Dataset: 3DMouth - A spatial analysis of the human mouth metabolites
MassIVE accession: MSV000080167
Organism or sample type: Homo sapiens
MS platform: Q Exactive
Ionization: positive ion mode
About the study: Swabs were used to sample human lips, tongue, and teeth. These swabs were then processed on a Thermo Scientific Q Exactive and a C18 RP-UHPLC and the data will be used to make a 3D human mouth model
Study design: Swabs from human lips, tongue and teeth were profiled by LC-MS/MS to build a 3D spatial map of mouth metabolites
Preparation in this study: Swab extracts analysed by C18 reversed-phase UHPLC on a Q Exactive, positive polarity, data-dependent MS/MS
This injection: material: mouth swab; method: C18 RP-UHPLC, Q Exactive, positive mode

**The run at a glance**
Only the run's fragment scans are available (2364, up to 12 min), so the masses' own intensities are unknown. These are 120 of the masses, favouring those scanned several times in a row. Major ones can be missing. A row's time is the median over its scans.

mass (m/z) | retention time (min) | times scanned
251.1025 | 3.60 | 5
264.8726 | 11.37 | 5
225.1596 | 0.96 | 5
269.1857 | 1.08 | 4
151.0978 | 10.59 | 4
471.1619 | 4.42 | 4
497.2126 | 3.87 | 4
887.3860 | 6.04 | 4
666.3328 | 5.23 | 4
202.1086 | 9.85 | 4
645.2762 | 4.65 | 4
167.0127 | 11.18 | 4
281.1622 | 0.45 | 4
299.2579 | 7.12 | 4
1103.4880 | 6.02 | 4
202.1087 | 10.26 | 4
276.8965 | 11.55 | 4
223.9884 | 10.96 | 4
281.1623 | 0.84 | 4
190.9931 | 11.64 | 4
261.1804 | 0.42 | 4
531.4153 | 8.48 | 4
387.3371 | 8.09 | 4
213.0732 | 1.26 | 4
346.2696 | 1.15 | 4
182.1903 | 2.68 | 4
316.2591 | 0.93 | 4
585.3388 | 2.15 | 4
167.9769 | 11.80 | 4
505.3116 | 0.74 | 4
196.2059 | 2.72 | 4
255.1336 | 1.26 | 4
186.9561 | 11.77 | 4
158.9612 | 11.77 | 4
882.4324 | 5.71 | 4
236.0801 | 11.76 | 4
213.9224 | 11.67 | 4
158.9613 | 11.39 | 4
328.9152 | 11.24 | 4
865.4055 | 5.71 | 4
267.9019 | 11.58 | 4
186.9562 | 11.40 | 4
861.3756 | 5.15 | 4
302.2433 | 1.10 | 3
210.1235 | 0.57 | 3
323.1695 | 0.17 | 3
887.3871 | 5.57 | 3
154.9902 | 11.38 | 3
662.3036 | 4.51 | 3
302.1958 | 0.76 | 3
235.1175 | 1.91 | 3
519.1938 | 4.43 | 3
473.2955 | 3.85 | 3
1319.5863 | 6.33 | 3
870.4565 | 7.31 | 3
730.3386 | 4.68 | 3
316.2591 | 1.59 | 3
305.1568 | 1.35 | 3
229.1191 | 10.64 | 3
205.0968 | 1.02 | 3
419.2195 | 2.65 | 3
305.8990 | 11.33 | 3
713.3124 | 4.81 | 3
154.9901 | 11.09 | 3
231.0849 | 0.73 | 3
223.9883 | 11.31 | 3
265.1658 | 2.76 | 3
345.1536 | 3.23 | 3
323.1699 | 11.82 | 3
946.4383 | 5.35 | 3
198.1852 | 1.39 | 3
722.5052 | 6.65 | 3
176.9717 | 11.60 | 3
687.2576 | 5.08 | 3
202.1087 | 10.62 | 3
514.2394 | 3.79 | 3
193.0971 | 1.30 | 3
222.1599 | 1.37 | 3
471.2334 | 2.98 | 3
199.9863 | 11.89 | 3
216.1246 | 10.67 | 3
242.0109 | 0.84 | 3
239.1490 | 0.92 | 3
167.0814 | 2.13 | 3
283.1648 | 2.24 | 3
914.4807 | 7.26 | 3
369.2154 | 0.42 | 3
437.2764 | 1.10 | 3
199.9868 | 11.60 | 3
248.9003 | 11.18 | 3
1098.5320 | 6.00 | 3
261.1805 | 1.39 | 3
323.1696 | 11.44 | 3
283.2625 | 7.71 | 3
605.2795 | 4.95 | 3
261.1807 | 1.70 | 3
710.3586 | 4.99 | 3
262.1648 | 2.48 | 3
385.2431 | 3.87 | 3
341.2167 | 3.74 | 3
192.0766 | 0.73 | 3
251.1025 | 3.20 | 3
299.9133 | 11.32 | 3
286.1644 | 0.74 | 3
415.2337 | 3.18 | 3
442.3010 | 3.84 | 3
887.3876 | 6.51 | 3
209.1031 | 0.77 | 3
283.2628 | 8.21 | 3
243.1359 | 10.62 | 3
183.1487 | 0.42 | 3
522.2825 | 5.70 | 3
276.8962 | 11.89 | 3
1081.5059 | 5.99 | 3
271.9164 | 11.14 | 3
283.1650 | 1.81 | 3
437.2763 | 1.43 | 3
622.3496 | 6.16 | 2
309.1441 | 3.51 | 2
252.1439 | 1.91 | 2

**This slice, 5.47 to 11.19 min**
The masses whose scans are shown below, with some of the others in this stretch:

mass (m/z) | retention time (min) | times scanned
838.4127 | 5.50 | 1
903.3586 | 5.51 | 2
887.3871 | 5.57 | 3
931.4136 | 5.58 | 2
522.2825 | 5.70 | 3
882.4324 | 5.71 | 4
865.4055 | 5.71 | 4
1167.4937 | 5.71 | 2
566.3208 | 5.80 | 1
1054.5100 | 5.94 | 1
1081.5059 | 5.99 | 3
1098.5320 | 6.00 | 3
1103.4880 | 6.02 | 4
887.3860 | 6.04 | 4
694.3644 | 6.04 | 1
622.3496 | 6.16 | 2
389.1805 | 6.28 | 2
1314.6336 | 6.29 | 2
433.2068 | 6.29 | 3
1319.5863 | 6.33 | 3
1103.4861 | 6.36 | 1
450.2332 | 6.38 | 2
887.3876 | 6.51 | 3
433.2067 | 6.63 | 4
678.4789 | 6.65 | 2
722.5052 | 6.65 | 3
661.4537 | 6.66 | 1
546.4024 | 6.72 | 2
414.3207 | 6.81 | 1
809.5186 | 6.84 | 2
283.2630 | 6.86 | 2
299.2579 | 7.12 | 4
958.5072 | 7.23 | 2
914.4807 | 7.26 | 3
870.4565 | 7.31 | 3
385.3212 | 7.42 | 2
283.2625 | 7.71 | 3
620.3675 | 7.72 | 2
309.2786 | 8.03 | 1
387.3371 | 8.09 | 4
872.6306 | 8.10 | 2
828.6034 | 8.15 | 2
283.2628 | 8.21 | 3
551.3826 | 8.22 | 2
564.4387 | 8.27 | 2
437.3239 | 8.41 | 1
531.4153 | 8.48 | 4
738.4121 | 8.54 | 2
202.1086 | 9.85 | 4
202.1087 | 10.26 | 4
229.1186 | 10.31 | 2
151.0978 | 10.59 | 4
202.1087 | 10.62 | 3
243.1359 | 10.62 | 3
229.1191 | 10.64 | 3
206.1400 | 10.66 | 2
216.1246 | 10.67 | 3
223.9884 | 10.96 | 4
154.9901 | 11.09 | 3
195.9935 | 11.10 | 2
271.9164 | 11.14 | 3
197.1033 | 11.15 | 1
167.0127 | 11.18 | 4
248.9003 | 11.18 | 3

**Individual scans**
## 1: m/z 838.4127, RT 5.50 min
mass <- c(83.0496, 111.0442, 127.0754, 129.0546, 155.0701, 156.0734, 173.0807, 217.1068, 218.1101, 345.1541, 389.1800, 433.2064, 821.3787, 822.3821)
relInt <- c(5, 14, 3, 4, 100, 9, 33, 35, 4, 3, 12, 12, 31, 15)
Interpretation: Ion C38H64NO19+, likely [M+NH4]+ of C38H60O19; structure open. Estimated probability 0.89.
Annotated peaks: 83.0496 C5H7O+; 111.0442 C6H7O2+; 129.0546 C6H9O3+; 173.0807 C8H13O4+; 217.1068 C10H17O5+; 389.1800 C18H29O9+; 433.2064 C20H33O10+; 821.3787 C38H61O19+

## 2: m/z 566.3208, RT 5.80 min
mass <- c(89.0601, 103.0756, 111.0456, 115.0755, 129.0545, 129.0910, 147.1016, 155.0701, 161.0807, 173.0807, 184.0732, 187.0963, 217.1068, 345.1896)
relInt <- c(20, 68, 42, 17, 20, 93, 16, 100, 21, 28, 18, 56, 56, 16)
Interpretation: Fragments with one fitting formula: 89.0601 C4H9O2+. Often a marker: 89.0601 (polyethylene glycol unit); isomers are possible.

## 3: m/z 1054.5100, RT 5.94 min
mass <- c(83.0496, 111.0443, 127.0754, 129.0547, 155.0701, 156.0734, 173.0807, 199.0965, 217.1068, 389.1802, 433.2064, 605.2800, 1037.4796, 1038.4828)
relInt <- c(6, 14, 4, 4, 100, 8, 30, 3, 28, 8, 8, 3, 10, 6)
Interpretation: Best ion formula, uncertain: C48H80NO24+. Estimated probability 0.69.
Annotated peaks: 83.0496 C5H7O+; 111.0443 C6H7O2+; 129.0547 C6H9O3+; 173.0807 C8H13O4+; 217.1068 C10H17O5+; 389.1802 C18H29O9+; 433.2064 C20H33O10+; 1037.4796 C48H77O24+; 1038.4828 C47H76NO24+

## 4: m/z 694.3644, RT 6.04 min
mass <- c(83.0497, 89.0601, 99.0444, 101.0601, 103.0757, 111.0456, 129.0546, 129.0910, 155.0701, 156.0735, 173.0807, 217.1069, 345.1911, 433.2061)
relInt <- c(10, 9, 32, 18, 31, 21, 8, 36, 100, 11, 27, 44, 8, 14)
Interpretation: Ion C38H45FN9O3+; neutral C38H44FN9O3, RDBE 21; structure open.
Annotated peaks: 83.0497 C5H7O+; 99.0444 C5H7O2+; 101.0601 C5H9O2+; 103.0757 C5H11O2+; 111.0456 C3H8FO3+; 129.0546 C6H9O3+; 129.0910 C7H13O2+; 217.1069 C9H11N7+•

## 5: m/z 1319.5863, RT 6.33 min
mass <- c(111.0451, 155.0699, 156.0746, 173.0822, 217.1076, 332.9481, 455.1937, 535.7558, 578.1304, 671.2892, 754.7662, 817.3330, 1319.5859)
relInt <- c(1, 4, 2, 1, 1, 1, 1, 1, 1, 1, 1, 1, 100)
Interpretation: Ion C60H96NaO30+, likely [2M+Na]+ of C30H48O15; structure open. This ion alone may not settle the call. Estimated probability 0.87.
Annotated peaks: 111.0451 C6H7O2+; 173.0822 C8H13O4+; 217.1076 C10H17O5+; 455.1937 C22H31O10+; 1319.5859 C60H96NaO30+ precursor

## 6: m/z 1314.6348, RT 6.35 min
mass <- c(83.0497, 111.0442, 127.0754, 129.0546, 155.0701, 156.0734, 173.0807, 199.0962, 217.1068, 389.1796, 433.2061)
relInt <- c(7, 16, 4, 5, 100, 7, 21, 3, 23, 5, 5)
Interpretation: Comes out with scan 5, and the two masses fit one molecule, C30H48O15, as [2M+Na]+ there and [2M+NH4]+ here. The ion is then C60H100NO30+.
Annotated peaks: 83.0497 C5H7O+; 111.0442 C6H7O2+; 127.0754 C7H11O2+; 129.0546 C6H9O3+; 173.0807 C8H13O4+; 217.1068 C10H17O5+; 389.1796 C18H29O9+; 433.2061 C20H33O10+

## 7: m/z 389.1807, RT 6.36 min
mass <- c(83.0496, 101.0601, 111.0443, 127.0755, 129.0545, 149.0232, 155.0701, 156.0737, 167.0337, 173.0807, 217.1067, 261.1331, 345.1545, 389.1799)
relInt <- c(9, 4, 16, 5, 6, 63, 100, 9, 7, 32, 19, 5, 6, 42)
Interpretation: [M+H]+ of C18H28O9; best candidate, uncertain: 1,4,7,14,17-pentaoxacyclotricosane-8,13,18,23-tetrone, O=C1CCCCC(=O)OCCOC(=O)CCCCC(=O)OCCOCCO1. Estimated probability 0.65.
Annotated peaks: 83.0496 C5H7O+; 111.0443 C6H7O2+; 127.0755 C7H11O2+; 129.0545 C6H9O3+; 149.0232 C8H5O3+; 167.0337 C8H7O4+; 173.0807 C8H13O4+; 217.1067 C10H17O5+; 261.1331 C12H21O6+; 345.1545 C16H25O8+; 389.1799 C18H29O9+ precursor
Possible structures for C18H28O9 [M+H]+ (probability): 1,4,7,14,17-pentaoxacyclotricosane-8,13,18,23-tetrone, O=C1CCCCC(=O)OCCOC(=O)CCCCC(=O)OCCOCCO1 (0.65); not listed (0.35)

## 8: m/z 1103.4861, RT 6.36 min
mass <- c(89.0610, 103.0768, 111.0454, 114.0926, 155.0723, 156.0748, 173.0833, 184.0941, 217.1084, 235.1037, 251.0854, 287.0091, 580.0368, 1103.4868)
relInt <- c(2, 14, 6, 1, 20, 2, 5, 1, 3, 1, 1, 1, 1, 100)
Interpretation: Best ion formula, uncertain: C50H80NaO25+. This ion alone may not settle the call.

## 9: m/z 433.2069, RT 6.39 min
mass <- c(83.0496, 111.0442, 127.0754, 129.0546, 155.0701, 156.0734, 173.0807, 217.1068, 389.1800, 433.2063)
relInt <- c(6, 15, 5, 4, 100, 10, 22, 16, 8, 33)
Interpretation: [M+H]+ of C20H32O10; best candidate, uncertain: 1,4,7,14,17,20-hexaoxacyclohexacosane-8,13,21,26-tetrone, O=C1CCCCC(=O)OCCOCCOC(=O)CCCCC(=O)OCCOCCO1. Estimated probability 0.67. Likely class: Carboxylic acids and derivatives.
Annotated peaks: 83.0496 C5H7O+; 111.0442 C6H7O2+; 127.0754 C7H11O2+; 173.0807 C8H13O4+; 217.1068 C10H17O5+; 389.1800 C18H29O9+; 433.2063 C20H33O10+ precursor
Possible structures for C20H32O10 [M+H]+ (probability): 1,4,7,14,17,20-hexaoxacyclohexacosane-8,13,21,26-tetrone, O=C1CCCCC(=O)OCCOCCOC(=O)CCCCC(=O)OCCOCCO1 (0.67); not listed (0.33)

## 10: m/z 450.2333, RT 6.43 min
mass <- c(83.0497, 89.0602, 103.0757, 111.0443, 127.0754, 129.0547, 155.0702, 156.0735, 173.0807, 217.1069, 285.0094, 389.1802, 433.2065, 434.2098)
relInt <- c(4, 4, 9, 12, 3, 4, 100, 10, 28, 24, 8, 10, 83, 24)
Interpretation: Likely 1,4,7,14,17,20-hexaoxacyclohexacosane-8,13,21,26-tetrone, O=C1CCCCC(=O)OCCOCCOC(=O)CCCCC(=O)OCCOCCO1 (C20H32O10, [M+NH4]+). Estimated probability 0.74.
Annotated peaks: 83.0497 C5H7O+; 89.0602 C4H9O2+; 103.0757 C5H11O2+; 111.0443 C6H7O2+; 173.0807 C8H13O4+; 217.1069 C10H17O5+; 389.1802 C18H29O9+; 433.2065 C20H33O10+
Possible structures for C20H32O10 [M+NH4]+ (probability): 1,4,7,14,17,20-hexaoxacyclohexacosane-8,13,21,26-tetrone, O=C1CCCCC(=O)OCCOCCOC(=O)CCCCC(=O)OCCOCCO1 (0.74); not listed (0.26)

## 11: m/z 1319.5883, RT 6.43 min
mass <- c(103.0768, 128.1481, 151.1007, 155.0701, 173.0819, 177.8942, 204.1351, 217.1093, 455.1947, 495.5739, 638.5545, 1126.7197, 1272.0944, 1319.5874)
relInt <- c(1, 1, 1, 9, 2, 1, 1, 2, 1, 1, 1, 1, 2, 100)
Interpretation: Best ion formula, uncertain: C60H96NaO30+. Estimated probability 0.51.
Annotated peaks: 173.0819 C8H13O4+; 455.1947 C22H31O10+; 1319.5874 C60H96NaO30+ precursor
Possible structures for C60H96O30 [M+Na]+ (probability): CC1OC(OC2C(O)C(CO)OC(OC3C(OC4C(O)CC5(C)C(CCC6(C)C5CC=C5C7CC(C)(C)CCC7(C(=O)OC7OC(CO)C(O)C(O)C7O)CCC56C)C4(C)C(=O)O)OC(CO)C(O)C3O)C2OC2OC(CO)C(O)C(O)C2O)C(O)C(O)C1O (0.11); CC1OC(OC2C(CO)OC(OCC3OC(OC(=O)C45CCC(C)(C)CC4C4=CCC6C7(C)CC(O)C(OC8OC(CO)C(O)C(O)C8O)C(C)(C(=O)O)C7CCC6(C)C4(C)CC5)C(OC4OC(CO)C(O)C(O)C4O)C(O)C3O)C(O)C2O)C(O)C(O)C1O (0.05); CC1(C)CCC2(C(=O)OC3OC(COC4OC(CO)C(O)C(O)C4OC4OC(CO)C(O)C(O)C4O)C(O)C(OC4OC(CO)C(O)C(O)C4O)C3O)CCC3(C)C(=CCC4C5(C)CCC(OC6OC(CO)C(O)C(O)C6O)C(C)(C(=O)O)C5CCC43C)C2C1 (0.04); CC1(C)CCC2(C(=O)OC3OC(COC4OC(CO)C(O)C(O)C4OC4OC(CO)C(O)C(O)C4O)C(O)C(OC4OC(CO)C(O)C(O)C4O)C3O)CCC3(C)C(=CCC4C5(C)CCC(O)C(C)(C(=O)OC6OC(CO)C(O)C(O)C6O)C5CCC43C)C2C1 (0.03); not listed (0.77)

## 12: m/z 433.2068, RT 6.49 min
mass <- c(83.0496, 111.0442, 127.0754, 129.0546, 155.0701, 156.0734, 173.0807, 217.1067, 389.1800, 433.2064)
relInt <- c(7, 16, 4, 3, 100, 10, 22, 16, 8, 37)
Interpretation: [M+H]+ of C20H32O10; best candidate, uncertain: 1,4,7,14,17,20-hexaoxacyclohexacosane-8,13,21,26-tetrone, O=C1CCCCC(=O)OCCOCCOC(=O)CCCCC(=O)OCCOCCO1. Estimated probability 0.67. Likely class: Carboxylic acids and derivatives.
Annotated peaks: 83.0496 C5H7O+; 111.0442 C6H7O2+; 127.0754 C7H11O2+; 173.0807 C8H13O4+; 217.1067 C10H17O5+; 389.1800 C18H29O9+; 433.2064 C20H33O10+ precursor
Possible structures for C20H32O10 [M+H]+ (probability): 1,4,7,14,17,20-hexaoxacyclohexacosane-8,13,21,26-tetrone, O=C1CCCCC(=O)OCCOCCOC(=O)CCCCC(=O)OCCOCCO1 (0.67); not listed (0.33)

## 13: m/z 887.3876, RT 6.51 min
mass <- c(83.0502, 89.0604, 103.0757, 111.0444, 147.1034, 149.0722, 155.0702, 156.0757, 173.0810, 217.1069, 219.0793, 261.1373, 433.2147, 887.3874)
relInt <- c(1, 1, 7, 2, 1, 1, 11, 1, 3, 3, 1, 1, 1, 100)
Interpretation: Ion C40H64NaO20+, likely [M+Na]+ of C40H64O20; structure open. This ion alone may not settle the call. Estimated probability 0.84.
Annotated peaks: 83.0502 C5H7O+; 89.0604 C4H9O2+; 103.0757 C5H11O2+; 111.0444 C6H7O2+; 173.0810 C8H13O4+; 217.1069 C10H17O5+; 219.0793 C14H12NaO+; 887.3874 C40H64NaO20+ precursor

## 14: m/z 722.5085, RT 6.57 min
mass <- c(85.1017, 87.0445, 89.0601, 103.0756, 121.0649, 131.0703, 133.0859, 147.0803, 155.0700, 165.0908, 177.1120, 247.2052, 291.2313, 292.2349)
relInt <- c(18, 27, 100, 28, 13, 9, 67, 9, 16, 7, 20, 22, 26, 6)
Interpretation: [M+NH4]+ of C37H68O12; a weak lead is CCCCCCCCCc1ccc(OCCOCCOCCOCCOCCOCCOCCOCCOCCOCCOCCO)cc1 or something close to it. Estimated probability 0.52. Likely class: Phenol ethers.
Annotated peaks: 85.1017 C6H13+; 87.0445 C4H7O2+; 89.0601 C4H9O2+; 103.0756 C5H11O2+; 121.0649 C8H9O+; 131.0703 C6H11O3+; 133.0859 C6H13O3+; 147.0803 C10H11O+; 165.0908 C10H13O2+; 177.1120 C8H17O4+; 247.2052 C17H27O+; 291.2313 C19H31O2+
Possible structures for C37H68O12 [M+NH4]+ (probability): CCCCCCCCCc1ccc(OCCOCCOCCOCCOCCOCCOCCOCCOCCOCCOCCO)cc1 (0.34); CCCCCCC(C)(C)c1ccc(OCCOCCOCCOCCOCCOCCOCCOCCOCCOCCOCCO)cc1 (0.09); CCC(C)CCC(CC)c1ccc(OCCOCCOCCOCCOCCOCCOCCOCCOCCOCCOCCO)cc1 (0.04); not listed (0.53)

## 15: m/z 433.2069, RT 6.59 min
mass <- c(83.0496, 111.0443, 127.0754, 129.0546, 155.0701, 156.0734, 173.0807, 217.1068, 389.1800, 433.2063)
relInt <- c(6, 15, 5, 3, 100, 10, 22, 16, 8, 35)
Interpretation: [M+H]+ of C20H32O10; best candidate, uncertain: 1,4,7,14,17,20-hexaoxacyclohexacosane-8,13,21,26-tetrone, O=C1CCCCC(=O)OCCOCCOC(=O)CCCCC(=O)OCCOCCO1. Estimated probability 0.67.
Annotated peaks: 83.0496 C5H7O+; 111.0443 C6H7O2+; 127.0754 C7H11O2+; 173.0807 C8H13O4+; 217.1068 C10H17O5+; 389.1800 C18H29O9+; 433.2063 C20H33O10+ precursor
Possible structures for C20H32O10 [M+H]+ (probability): 1,4,7,14,17,20-hexaoxacyclohexacosane-8,13,21,26-tetrone, O=C1CCCCC(=O)OCCOCCOC(=O)CCCCC(=O)OCCOCCO1 (0.67); not listed (0.33)

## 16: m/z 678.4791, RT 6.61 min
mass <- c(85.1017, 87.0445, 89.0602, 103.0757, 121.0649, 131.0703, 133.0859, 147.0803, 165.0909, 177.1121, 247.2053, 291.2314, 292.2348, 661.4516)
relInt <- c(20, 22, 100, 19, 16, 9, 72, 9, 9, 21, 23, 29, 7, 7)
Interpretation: [M+NH4]+ of C35H64O11; a weak lead is CCCCCCCCCc1ccc(OCCOCCOCCOCCOCCOCCOCCOCCOCCOCCO)cc1 or something close to it. Estimated probability 0.52.
Annotated peaks: 85.1017 C6H13+; 87.0445 C4H7O2+; 89.0602 C4H9O2+; 103.0757 C5H11O2+; 121.0649 C8H9O+; 131.0703 C6H11O3+; 133.0859 C6H13O3+; 147.0803 C10H11O+; 165.0909 C10H13O2+; 177.1121 C8H17O4+; 247.2053 C17H27O+; 291.2314 C19H31O2+; 661.4516 C35H65O11+
Possible structures for C35H64O11 [M+NH4]+ (probability): CCCCCCCCCc1ccc(OCCOCCOCCOCCOCCOCCOCCOCCOCCOCCO)cc1 (0.18); CCCCCCC(C)(C)c1ccc(OCCOCCOCCOCCOCCOCCOCCOCCOCCOCCO)cc1 (0.14); CC(C)CC(C)CC(C)c1ccc(OCCOCCOCCOCCOCCOCCOCCOCCOCCOCCO)cc1 (0.06); not listed (0.62)

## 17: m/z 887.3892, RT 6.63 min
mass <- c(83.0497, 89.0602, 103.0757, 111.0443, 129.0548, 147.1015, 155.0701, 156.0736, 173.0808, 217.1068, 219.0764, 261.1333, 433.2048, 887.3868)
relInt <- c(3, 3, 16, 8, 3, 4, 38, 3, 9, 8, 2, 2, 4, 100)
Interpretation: Ion C40H64NaO20+, likely [M+Na]+ of C40H64O20; structure open. This ion alone may not settle the call. Estimated probability 0.84.
Annotated peaks: 83.0497 C5H7O+; 89.0602 C4H9O2+; 103.0757 C5H11O2+; 111.0443 C6H7O2+; 129.0548 C6H9O3+; 147.1015 C7H15O3+; 173.0808 C8H13O4+; 217.1068 C10H17O5+; 261.1333 C12H21O6+; 887.3868 C40H64NaO20+ precursor

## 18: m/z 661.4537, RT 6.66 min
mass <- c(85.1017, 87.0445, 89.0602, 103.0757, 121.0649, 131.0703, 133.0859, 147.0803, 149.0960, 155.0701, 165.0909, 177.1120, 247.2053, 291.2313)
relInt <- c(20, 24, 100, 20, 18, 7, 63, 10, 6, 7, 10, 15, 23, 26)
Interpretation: Comes out with scan 16, and together they fit one molecule, C35H64O11, as [M+NH4]+ there and [M+H]+ here. [M+H]+ of C35H64O11; a weak lead is CCCCCCCCCc1ccc(OCCOCCOCCOCCOCCOCCOCCOCCOCCOCCO)cc1 or something close to it. Estimated probability 0.52. Likely class: Phenol ethers.
Annotated peaks: 85.1017 C6H13+; 87.0445 C4H7O2+; 89.0602 C4H9O2+; 103.0757 C5H11O2+; 121.0649 C8H9O+; 131.0703 C6H11O3+; 133.0859 C6H13O3+; 147.0803 C10H11O+; 149.0960 C10H13O+; 165.0909 C10H13O2+; 177.1120 C8H17O4+; 247.2053 C17H27O+; 291.2313 C19H31O2+
Possible structures for C35H64O11 [M+H]+ (probability): CCCCCCCCCc1ccc(OCCOCCOCCOCCOCCOCCOCCOCCOCCOCCO)cc1 (0.28); CC(C)C(C)CC(C)(C)c1ccc(OCCOCCOCCOCCOCCOCCOCCOCCOCCOCCO)cc1 (0.07); CCCCCCC(C)(C)c1ccc(OCCOCCOCCOCCOCCOCCOCCOCCOCCOCCO)cc1 (0.03); CCC(C)CCC(CC)c1ccc(OCCOCCOCCOCCOCCOCCOCCOCCOCCOCCO)cc1 (0.03); CC(C)CCCCCCc1ccc(OCCOCCOCCOCCOCCOCCOCCOCCOCCOCCO)cc1 (0.03); not listed (0.56)

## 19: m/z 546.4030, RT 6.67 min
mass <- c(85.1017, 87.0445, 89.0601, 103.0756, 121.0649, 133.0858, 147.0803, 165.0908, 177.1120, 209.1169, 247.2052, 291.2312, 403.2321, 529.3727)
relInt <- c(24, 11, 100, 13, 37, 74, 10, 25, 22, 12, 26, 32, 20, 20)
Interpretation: [M+NH4]+ of C29H52O8; a weak lead is CCCCCCCCCc1ccc(OCCOCCOCCOCCOCCOCCOCCO)cc1 or something close to it. Estimated probability 0.52.
Annotated peaks: 85.1017 C6H13+; 87.0445 C4H7O2+; 103.0756 C5H11O2+; 121.0649 C8H9O+; 147.0803 C10H11O+; 165.0908 C10H13O2+; 209.1169 C12H17O3+; 247.2052 C17H27O+; 291.2312 C19H31O2+; 403.2321 C20H35O8+; 529.3727 C29H53O8+
Possible structures for C29H52O8 [M+NH4]+ (probability): CCCCCCCCCc1ccc(OCCOCCOCCOCCOCCOCCOCCO)cc1 (0.22); CCCCCCC(C)(C)c1ccc(OCCOCCOCCOCCOCCOCCOCCO)cc1 (0.18); not listed (0.60)

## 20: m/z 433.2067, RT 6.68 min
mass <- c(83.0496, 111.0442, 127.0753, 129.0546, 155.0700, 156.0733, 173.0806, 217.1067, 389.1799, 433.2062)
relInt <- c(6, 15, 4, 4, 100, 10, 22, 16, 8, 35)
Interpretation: [M+H]+ of C20H32O10; best candidate, uncertain: 1,4,7,14,17,20-hexaoxacyclohexacosane-8,13,21,26-tetrone, O=C1CCCCC(=O)OCCOCCOC(=O)CCCCC(=O)OCCOCCO1. Estimated probability 0.67.
Annotated peaks: 83.0496 C5H7O+; 111.0442 C6H7O2+; 127.0753 C7H11O2+; 173.0806 C8H13O4+; 217.1067 C10H17O5+; 389.1799 C18H29O9+; 433.2062 C20H33O10+ precursor
Possible structures for C20H32O10 [M+H]+ (probability): 1,4,7,14,17,20-hexaoxacyclohexacosane-8,13,21,26-tetrone, O=C1CCCCC(=O)OCCOCCOC(=O)CCCCC(=O)OCCOCCO1 (0.67); not listed (0.33)

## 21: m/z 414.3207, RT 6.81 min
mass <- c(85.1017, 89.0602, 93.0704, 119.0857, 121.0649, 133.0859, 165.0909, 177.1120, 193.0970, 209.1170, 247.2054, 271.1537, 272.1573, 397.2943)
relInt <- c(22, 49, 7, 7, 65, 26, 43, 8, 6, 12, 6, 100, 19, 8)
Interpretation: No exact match. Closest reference: MG 18:3 ([M+NH4]+ 370.2952), shifted by +44.0262 (+C2H4O). So [M+NH4]+ of C23H40O5. The link is tentative.
Annotated peaks: 85.1017 C6H13+; 93.0704 C7H9+; 121.0649 C8H9O+; 165.0909 C10H13O2+; 209.1170 C12H17O3+; 271.1537 C14H23O5+

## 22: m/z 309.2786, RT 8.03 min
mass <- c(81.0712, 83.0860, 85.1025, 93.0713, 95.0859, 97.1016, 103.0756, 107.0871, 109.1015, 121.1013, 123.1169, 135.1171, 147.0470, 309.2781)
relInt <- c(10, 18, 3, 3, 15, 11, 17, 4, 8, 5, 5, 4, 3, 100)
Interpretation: Ion formula C20H37O2+; adduct and structure open. Estimated probability 0.99.
Annotated peaks: 83.0860 C6H11+; 95.0859 C7H11+; 97.1016 C7H13+; 103.0756 C5H11O2+; 109.1015 C8H13+; 121.1013 C9H13+; 123.1169 C9H15+; 135.1171 C10H15+; 309.2781 C20H37O2+ precursor

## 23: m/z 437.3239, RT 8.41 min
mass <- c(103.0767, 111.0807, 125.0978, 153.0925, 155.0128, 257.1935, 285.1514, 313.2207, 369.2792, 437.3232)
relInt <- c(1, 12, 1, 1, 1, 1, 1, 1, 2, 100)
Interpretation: Tentative formulas, best first: C26H45O5+ 0.16. Fragments with one fitting formula: 153.0925 C9H13O2+.

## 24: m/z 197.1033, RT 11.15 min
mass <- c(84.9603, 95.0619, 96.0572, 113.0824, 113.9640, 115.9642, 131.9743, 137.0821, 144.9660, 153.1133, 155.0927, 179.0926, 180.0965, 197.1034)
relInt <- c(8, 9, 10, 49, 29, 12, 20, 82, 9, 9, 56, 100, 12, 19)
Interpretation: Ion C8H13N4O2+, likely [M+H]+ of C8H12N4O2; structure open. Estimated probability 0.92.
Annotated peaks: 113.0824 C4H9N4+; 137.0821 C6H9N4+; 153.1133 C7H13N4+; 155.0927 C6H11N4O+; 179.0926 C8H11N4O+; 197.1034 C8H13N4O2+ precursor

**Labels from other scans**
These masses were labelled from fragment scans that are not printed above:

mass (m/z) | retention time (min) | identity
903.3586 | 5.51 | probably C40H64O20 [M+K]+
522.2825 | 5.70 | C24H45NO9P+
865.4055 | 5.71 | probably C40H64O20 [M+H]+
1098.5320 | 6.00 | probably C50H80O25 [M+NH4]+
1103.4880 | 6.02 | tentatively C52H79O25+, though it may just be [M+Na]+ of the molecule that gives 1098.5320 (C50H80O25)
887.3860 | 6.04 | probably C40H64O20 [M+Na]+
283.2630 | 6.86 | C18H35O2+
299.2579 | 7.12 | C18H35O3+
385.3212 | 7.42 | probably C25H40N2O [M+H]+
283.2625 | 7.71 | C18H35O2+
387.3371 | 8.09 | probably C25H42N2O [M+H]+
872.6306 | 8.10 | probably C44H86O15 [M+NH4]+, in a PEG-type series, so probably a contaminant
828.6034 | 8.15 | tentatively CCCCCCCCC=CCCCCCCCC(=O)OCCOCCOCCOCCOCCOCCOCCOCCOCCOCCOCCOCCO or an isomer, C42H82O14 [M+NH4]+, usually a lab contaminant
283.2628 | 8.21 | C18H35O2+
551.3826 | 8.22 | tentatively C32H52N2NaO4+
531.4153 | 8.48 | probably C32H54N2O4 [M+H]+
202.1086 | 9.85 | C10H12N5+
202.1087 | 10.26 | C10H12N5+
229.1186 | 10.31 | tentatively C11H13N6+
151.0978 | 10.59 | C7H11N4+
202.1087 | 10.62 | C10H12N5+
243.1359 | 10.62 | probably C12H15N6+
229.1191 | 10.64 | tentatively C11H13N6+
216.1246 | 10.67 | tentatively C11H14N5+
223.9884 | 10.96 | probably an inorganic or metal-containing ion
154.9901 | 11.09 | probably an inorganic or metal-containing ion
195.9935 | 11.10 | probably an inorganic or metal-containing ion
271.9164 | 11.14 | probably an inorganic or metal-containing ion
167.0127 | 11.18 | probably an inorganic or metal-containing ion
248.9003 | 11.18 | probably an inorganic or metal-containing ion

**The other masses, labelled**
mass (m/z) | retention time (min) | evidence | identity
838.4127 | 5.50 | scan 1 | probably C38H60O19 [M+NH4]+
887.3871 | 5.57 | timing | probably [M+Na]+ of the molecule that gives 903.3586 (C40H64O20)
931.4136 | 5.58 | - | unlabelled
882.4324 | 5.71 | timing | probably [M+NH4]+ of the molecule that gives 865.4055 (C40H64O20)
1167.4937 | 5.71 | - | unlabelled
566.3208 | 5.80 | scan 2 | unlabelled
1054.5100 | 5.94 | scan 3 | tentatively C48H80NO24+
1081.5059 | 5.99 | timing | probably [M+H]+ of the molecule that gives 1098.5320 (C50H80O25)
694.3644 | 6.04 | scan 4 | C38H45FN9O3+
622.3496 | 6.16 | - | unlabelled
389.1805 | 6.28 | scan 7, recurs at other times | tentatively 1,4,7,14,17-pentaoxacyclotricosane-8,13,18,23-tetrone, C18H28O9 [M+H]+, usually a lab contaminant (perhaps background, or a peak's tail)
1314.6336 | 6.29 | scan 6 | probably C30H48O15 [2M+NH4]+
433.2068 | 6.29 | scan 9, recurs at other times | tentatively 1,4,7,14,17,20-hexaoxacyclohexacosane-8,13,21,26-tetrone, C20H32O10 [M+H]+, usually a lab contaminant (perhaps background, or a peak's tail)
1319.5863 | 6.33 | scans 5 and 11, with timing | probably [2M+Na]+ of the molecule that gives 1314.6336 (C30H48O15)
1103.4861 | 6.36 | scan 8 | tentatively C50H80NaO25+
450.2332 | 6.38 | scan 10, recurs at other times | likely 1,4,7,14,17,20-hexaoxacyclohexacosane-8,13,21,26-tetrone, C20H32O10 [M+NH4]+, usually a lab contaminant (perhaps background, or a peak's tail)
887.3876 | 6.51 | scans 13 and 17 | probably C40H64O20 [M+Na]+
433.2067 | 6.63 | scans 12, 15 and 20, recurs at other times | tentatively 1,4,7,14,17,20-hexaoxacyclohexacosane-8,13,21,26-tetrone, C20H32O10 [M+H]+, usually a lab contaminant (perhaps background, or a peak's tail)
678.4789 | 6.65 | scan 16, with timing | probably [M+NH4]+ of the molecule that gives 661.4537 (C35H64O11), usually a lab contaminant
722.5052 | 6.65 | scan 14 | tentatively CCCCCCCCCc1ccc(OCCOCCOCCOCCOCCOCCOCCOCCOCCOCCOCCO)cc1 or an isomer, C37H68O12 [M+NH4]+, usually a lab contaminant
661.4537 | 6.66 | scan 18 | tentatively CCCCCCCCCc1ccc(OCCOCCOCCOCCOCCOCCOCCOCCOCCOCCO)cc1 or an isomer, C35H64O11 [M+H]+, usually a lab contaminant
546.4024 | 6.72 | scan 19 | tentatively CCCCCCCCCc1ccc(OCCOCCOCCOCCOCCOCCOCCO)cc1 or an isomer, C29H52O8 [M+NH4]+, usually a lab contaminant
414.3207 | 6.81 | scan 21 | probably C23H40O5 [M+NH4]+, in a PEG-type series, so probably a contaminant
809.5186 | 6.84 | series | probably an ethoxylated polymer, one of a series 44.026 Da apart in neutral mass
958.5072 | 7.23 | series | probably an ethoxylated polymer, one of a series 44.026 Da apart in neutral mass
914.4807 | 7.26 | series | probably an ethoxylated polymer, one of a series 44.026 Da apart in neutral mass
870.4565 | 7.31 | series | probably an ethoxylated polymer, one of a series 44.026 Da apart in neutral mass
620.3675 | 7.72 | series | probably an ethoxylated polymer, one of a series 44.026 Da apart in neutral mass
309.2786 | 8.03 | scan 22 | C20H37O2+
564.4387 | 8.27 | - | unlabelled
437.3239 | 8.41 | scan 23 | unlabelled
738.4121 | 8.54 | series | probably an ethoxylated polymer, one of a series 44.026 Da apart in neutral mass
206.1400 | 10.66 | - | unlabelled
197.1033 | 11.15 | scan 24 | probably C8H12N4O2 [M+H]+

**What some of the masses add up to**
- At 5.51 min, 2 masses probably come from one molecule, C40H64O20: 903.3586 [M+K]+ and 887.3871 [M+Na]+.
- At 5.71 min, 2 masses probably come from one molecule, C40H64O20: 865.4055 [M+H]+ and 882.4324 [M+NH4]+.
- At 6.00 min, 2 masses probably come from one molecule, C50H80O25: 1098.5320 [M+NH4]+ and 1081.5059 [M+H]+.
- At 6.29 min, 2 masses probably come from one molecule, C30H48O15: 1314.6336 [2M+NH4]+ and 1319.5863 [2M+Na]+.
- At 6.66 min, 2 masses probably come from one molecule, tentatively CCCCCCCCCc1ccc(OCCOCCOCCOCCOCCOCCOCCOCCOCCOCCO)cc1 or an isomer (C35H64O11), usually a lab contaminant: 661.4537 [M+H]+ and 678.4789 [M+NH4]+.